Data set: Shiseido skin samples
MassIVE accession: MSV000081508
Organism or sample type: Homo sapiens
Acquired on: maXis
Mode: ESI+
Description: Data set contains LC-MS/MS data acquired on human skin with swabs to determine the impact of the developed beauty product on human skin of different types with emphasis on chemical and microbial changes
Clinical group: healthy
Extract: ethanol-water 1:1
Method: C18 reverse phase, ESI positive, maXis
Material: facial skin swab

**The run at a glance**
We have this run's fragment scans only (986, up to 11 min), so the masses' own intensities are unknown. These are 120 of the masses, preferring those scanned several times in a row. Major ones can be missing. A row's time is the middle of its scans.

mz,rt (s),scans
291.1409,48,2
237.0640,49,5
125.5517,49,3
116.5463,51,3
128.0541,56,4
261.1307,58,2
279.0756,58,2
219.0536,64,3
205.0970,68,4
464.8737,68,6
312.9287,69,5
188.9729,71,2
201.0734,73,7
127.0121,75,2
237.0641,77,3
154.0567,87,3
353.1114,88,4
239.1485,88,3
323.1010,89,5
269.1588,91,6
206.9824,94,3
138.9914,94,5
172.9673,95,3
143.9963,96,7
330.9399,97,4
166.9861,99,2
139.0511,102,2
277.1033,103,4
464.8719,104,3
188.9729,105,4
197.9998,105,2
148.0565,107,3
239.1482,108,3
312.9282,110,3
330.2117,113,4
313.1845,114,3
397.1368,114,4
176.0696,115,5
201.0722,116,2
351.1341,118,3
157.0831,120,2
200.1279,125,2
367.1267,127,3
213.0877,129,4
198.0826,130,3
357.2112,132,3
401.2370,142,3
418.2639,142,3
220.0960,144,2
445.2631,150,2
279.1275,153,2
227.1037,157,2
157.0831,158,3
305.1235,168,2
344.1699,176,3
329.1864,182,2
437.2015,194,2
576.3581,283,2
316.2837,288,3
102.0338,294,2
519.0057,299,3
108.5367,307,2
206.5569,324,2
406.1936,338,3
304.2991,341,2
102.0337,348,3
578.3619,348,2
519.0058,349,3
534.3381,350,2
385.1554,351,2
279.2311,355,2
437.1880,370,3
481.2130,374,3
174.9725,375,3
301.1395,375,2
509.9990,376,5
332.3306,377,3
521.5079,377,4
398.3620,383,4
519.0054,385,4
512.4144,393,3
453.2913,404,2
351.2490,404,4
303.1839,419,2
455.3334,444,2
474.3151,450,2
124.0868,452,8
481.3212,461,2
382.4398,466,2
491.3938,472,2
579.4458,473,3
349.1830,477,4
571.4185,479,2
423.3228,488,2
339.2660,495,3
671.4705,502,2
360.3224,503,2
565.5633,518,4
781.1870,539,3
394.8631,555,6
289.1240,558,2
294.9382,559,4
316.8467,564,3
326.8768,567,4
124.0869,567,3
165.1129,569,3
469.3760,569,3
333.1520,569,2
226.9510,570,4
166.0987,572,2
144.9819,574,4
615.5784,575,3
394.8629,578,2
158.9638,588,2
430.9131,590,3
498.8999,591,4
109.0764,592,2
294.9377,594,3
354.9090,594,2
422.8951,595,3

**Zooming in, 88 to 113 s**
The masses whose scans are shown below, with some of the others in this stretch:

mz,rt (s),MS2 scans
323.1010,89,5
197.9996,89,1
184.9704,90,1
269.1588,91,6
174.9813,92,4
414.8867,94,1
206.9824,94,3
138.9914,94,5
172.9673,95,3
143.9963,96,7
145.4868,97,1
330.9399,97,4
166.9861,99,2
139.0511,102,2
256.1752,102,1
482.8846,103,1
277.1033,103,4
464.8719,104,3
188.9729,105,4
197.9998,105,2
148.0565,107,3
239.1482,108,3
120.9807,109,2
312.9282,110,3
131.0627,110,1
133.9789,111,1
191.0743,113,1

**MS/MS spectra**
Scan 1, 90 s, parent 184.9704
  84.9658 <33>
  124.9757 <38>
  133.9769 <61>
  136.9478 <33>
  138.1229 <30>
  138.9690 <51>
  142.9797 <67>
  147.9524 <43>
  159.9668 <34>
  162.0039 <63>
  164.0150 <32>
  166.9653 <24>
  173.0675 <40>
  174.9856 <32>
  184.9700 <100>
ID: Likely inorganic or metal-containing ion. This scan alone may not settle the call. Estimated probability 0.75.

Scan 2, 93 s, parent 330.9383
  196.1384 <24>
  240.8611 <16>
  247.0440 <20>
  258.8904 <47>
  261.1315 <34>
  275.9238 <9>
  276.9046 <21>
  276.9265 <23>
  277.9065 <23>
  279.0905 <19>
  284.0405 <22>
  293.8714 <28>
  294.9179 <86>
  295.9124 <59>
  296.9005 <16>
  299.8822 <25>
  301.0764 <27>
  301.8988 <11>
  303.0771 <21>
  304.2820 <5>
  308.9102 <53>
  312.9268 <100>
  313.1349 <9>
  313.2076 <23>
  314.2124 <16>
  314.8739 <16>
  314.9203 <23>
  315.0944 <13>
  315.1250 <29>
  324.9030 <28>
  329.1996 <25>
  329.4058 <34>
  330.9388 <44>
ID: Losses from the precursor: H2O to 312.9268, 2 H2O to 294.9179, 3 H2O to 276.9046.

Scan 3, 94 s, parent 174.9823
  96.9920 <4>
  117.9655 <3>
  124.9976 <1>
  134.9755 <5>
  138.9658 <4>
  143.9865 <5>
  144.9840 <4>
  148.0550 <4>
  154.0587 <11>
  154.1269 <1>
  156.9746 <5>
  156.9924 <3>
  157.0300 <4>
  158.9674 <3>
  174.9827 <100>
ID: Likely inorganic or metal-containing ion. This scan alone may not settle the call. Estimated probability 0.77.

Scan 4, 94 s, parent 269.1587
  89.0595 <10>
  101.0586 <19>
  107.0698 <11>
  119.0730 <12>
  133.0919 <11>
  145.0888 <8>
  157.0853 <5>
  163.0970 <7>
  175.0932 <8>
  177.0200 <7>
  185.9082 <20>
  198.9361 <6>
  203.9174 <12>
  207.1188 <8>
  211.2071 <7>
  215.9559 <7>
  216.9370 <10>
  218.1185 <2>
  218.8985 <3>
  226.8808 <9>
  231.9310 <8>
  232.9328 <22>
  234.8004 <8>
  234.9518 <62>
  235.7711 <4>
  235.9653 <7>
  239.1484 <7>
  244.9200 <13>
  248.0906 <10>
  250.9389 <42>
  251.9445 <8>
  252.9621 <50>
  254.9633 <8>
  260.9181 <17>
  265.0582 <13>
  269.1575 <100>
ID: Tentative composition C11H25O7+. This scan alone may not settle the call. Some main peaks are unassigned, so the spectrum may be mixed.

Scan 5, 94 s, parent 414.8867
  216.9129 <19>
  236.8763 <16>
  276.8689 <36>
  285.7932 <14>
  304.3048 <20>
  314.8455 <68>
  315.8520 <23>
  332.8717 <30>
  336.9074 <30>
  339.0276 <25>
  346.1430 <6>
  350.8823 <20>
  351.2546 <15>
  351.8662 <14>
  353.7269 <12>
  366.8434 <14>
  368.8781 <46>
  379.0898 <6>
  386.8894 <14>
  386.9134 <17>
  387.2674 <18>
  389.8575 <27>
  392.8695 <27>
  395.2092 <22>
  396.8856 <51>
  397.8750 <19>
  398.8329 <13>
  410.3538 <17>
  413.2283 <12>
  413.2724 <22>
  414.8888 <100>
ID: Losses from the precursor: CO to 386.8894, CH2O2 to 368.8781.

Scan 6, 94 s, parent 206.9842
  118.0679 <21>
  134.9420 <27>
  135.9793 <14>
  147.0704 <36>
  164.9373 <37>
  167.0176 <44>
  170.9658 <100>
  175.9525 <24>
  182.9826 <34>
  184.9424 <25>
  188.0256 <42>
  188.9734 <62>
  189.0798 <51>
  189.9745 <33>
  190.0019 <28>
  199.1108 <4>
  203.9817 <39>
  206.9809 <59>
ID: Tentative composition C2H9O7P2+. This scan alone may not settle the call. Some main peaks are unassigned, so the spectrum may be mixed.

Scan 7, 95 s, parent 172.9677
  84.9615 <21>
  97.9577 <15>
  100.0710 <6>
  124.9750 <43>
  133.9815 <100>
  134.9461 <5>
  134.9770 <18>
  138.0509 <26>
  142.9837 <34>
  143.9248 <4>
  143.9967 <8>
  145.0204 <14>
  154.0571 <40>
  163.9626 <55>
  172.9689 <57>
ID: Likely inorganic or metal-containing ion. Estimated probability 0.80.

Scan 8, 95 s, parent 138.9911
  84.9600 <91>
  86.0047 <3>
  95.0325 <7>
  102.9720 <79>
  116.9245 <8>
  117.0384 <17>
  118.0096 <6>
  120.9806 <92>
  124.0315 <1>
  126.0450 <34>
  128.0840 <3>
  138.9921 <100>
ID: Likely calcium adduct ion: CaCH7O5+. Estimated probability 0.79.

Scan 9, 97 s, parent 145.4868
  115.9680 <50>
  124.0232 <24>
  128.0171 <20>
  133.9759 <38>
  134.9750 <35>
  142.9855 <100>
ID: Likely inorganic or metal-containing ion. Estimated probability 0.80.

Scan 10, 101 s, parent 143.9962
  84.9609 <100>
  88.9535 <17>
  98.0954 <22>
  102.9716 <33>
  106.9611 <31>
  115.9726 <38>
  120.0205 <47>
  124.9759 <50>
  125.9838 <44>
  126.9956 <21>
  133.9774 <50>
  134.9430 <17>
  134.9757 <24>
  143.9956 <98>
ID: Likely inorganic or metal-containing ion. Estimated probability 0.80.

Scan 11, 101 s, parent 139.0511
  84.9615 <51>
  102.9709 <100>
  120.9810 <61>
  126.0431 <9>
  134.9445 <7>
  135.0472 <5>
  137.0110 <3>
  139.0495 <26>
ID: Likely inorganic or metal-containing ion. Estimated probability 0.80.

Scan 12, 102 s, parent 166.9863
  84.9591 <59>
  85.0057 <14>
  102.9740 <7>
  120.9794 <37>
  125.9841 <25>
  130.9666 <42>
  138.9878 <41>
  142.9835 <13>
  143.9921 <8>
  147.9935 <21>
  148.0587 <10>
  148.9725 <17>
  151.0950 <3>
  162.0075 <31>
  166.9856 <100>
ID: Likely inorganic or metal-containing ion. This scan alone may not settle the call. Estimated probability 0.78.

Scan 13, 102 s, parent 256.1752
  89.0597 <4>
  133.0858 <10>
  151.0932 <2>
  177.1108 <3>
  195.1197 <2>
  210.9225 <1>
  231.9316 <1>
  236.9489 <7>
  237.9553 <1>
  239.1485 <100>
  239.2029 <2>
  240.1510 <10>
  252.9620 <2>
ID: [M+NH4]+ of C10H22O6, probably pentaethylene glycol, OCCOCCOCCOCCOCCO. This scan alone may not settle the call. Estimated probability 0.82.
Possible structures for C10H22O6 [M+NH4]+ (probability): pentaethylene glycol, OCCOCCOCCOCCOCCO, p=0.82; not listed, p=0.18
Peaks: 89.0597 = C4H9O2+ (*CCOCCO); 133.0858 = C6H13O3+ (*CCOCCOCCO); 239.1485 = C10H23O6+ (loss of NH3)

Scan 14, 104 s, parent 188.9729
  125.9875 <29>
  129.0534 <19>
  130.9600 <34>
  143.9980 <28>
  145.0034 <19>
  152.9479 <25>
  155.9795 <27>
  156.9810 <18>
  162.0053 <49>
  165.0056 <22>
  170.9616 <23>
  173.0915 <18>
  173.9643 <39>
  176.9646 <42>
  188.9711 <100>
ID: Likely inorganic or metal-containing ion. This scan alone may not settle the call. Estimated probability 0.78.

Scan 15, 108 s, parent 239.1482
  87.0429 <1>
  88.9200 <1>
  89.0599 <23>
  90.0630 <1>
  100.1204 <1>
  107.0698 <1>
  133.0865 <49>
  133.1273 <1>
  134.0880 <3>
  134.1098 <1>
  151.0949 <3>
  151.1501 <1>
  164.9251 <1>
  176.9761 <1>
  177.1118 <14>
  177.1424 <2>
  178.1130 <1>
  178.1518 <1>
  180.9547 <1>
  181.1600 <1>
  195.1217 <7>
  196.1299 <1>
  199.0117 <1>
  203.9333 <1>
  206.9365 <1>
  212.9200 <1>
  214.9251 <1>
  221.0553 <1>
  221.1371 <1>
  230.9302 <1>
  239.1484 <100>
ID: [M+H]+ of C10H22O6, probably pentaethylene glycol, OCCOCCOCCOCCOCCO. Estimated probability 0.86.
Possible structures for C10H22O6 [M+H]+ (probability): pentaethylene glycol, OCCOCCOCCOCCOCCO, p=0.86; not listed, p=0.14
Peaks: 89.0599 = C4H9O2+ (*CCOCCO); 133.0865 = C6H13O3+ (*CCOCCOCCO); 151.0949 = C6H15O4+ (*OCCOCCOCCO); 177.1118 = C8H17O4+ (*CCOCCOCCOCCO); 195.1217 = C8H19O5+ (loss of C2H4O); 239.1484 = C10H23O6+ precursor

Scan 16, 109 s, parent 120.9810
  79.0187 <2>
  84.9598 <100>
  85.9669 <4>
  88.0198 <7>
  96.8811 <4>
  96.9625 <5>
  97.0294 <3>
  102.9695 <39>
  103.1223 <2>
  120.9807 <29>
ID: Losses from the precursor: H2O to 102.9695, 2 H2O to 84.9598.

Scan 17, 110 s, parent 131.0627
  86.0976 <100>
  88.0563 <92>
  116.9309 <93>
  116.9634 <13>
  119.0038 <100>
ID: Losses from the precursor: HNCO to 88.0563.

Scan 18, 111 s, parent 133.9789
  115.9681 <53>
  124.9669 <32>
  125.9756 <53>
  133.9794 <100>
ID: Likely inorganic or metal-containing ion. This scan alone may not settle the call. Estimated probability 0.76.

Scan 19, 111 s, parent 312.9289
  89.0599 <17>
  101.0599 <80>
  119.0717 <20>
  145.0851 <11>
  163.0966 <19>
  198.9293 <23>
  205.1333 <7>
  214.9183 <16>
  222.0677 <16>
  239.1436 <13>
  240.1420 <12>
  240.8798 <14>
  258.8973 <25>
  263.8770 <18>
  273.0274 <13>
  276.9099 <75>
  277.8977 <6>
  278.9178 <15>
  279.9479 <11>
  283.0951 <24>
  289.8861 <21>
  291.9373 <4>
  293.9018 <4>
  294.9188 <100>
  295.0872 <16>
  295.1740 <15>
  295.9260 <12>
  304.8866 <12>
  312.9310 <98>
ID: Likely inorganic or metal-containing ion. This scan alone may not settle the call. Estimated probability 0.69.

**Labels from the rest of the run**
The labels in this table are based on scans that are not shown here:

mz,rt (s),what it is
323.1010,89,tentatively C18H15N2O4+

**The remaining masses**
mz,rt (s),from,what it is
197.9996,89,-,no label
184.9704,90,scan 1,probably an inorganic or metal-containing ion
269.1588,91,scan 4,tentatively C11H25O7+ (the spectrum may be mixed)
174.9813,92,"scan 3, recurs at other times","probably an inorganic or metal-containing ion (perhaps background, or a peak's tail)"
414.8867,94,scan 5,no label
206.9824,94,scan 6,tentatively C2H9O7P2+ (the spectrum may be mixed)
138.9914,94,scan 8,probably a calcium adduct ion
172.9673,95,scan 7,probably an inorganic or metal-containing ion
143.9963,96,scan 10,probably an inorganic or metal-containing ion
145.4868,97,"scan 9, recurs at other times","probably an inorganic or metal-containing ion (perhaps background, or a peak's tail)"
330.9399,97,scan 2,no label
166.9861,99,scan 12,probably an inorganic or metal-containing ion
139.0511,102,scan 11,probably an inorganic or metal-containing ion
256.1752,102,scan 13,"likely pentaethylene glycol, C10H22O6 [M+NH4]+, usually a lab contaminant"
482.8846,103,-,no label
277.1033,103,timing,"probably [M+K]+ of the molecule that gives 239.1482 (likely pentaethylene glycol), usually a lab contaminant"
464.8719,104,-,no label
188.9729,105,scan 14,probably an inorganic or metal-containing ion
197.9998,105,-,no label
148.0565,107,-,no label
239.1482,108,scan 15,"likely pentaethylene glycol, C10H22O6 [M+H]+, usually a lab contaminant"
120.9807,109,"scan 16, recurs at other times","no label (perhaps background, or a peak's tail)"
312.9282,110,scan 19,probably an inorganic or metal-containing ion
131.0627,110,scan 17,no label
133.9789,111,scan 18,probably an inorganic or metal-containing ion
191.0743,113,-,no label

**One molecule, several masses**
- At 108 s, 2 masses probably come from one molecule, likely pentaethylene glycol (C10H22O6), usually a lab contaminant: 239.1482 [M+H]+ and 277.1033 [M+K]+.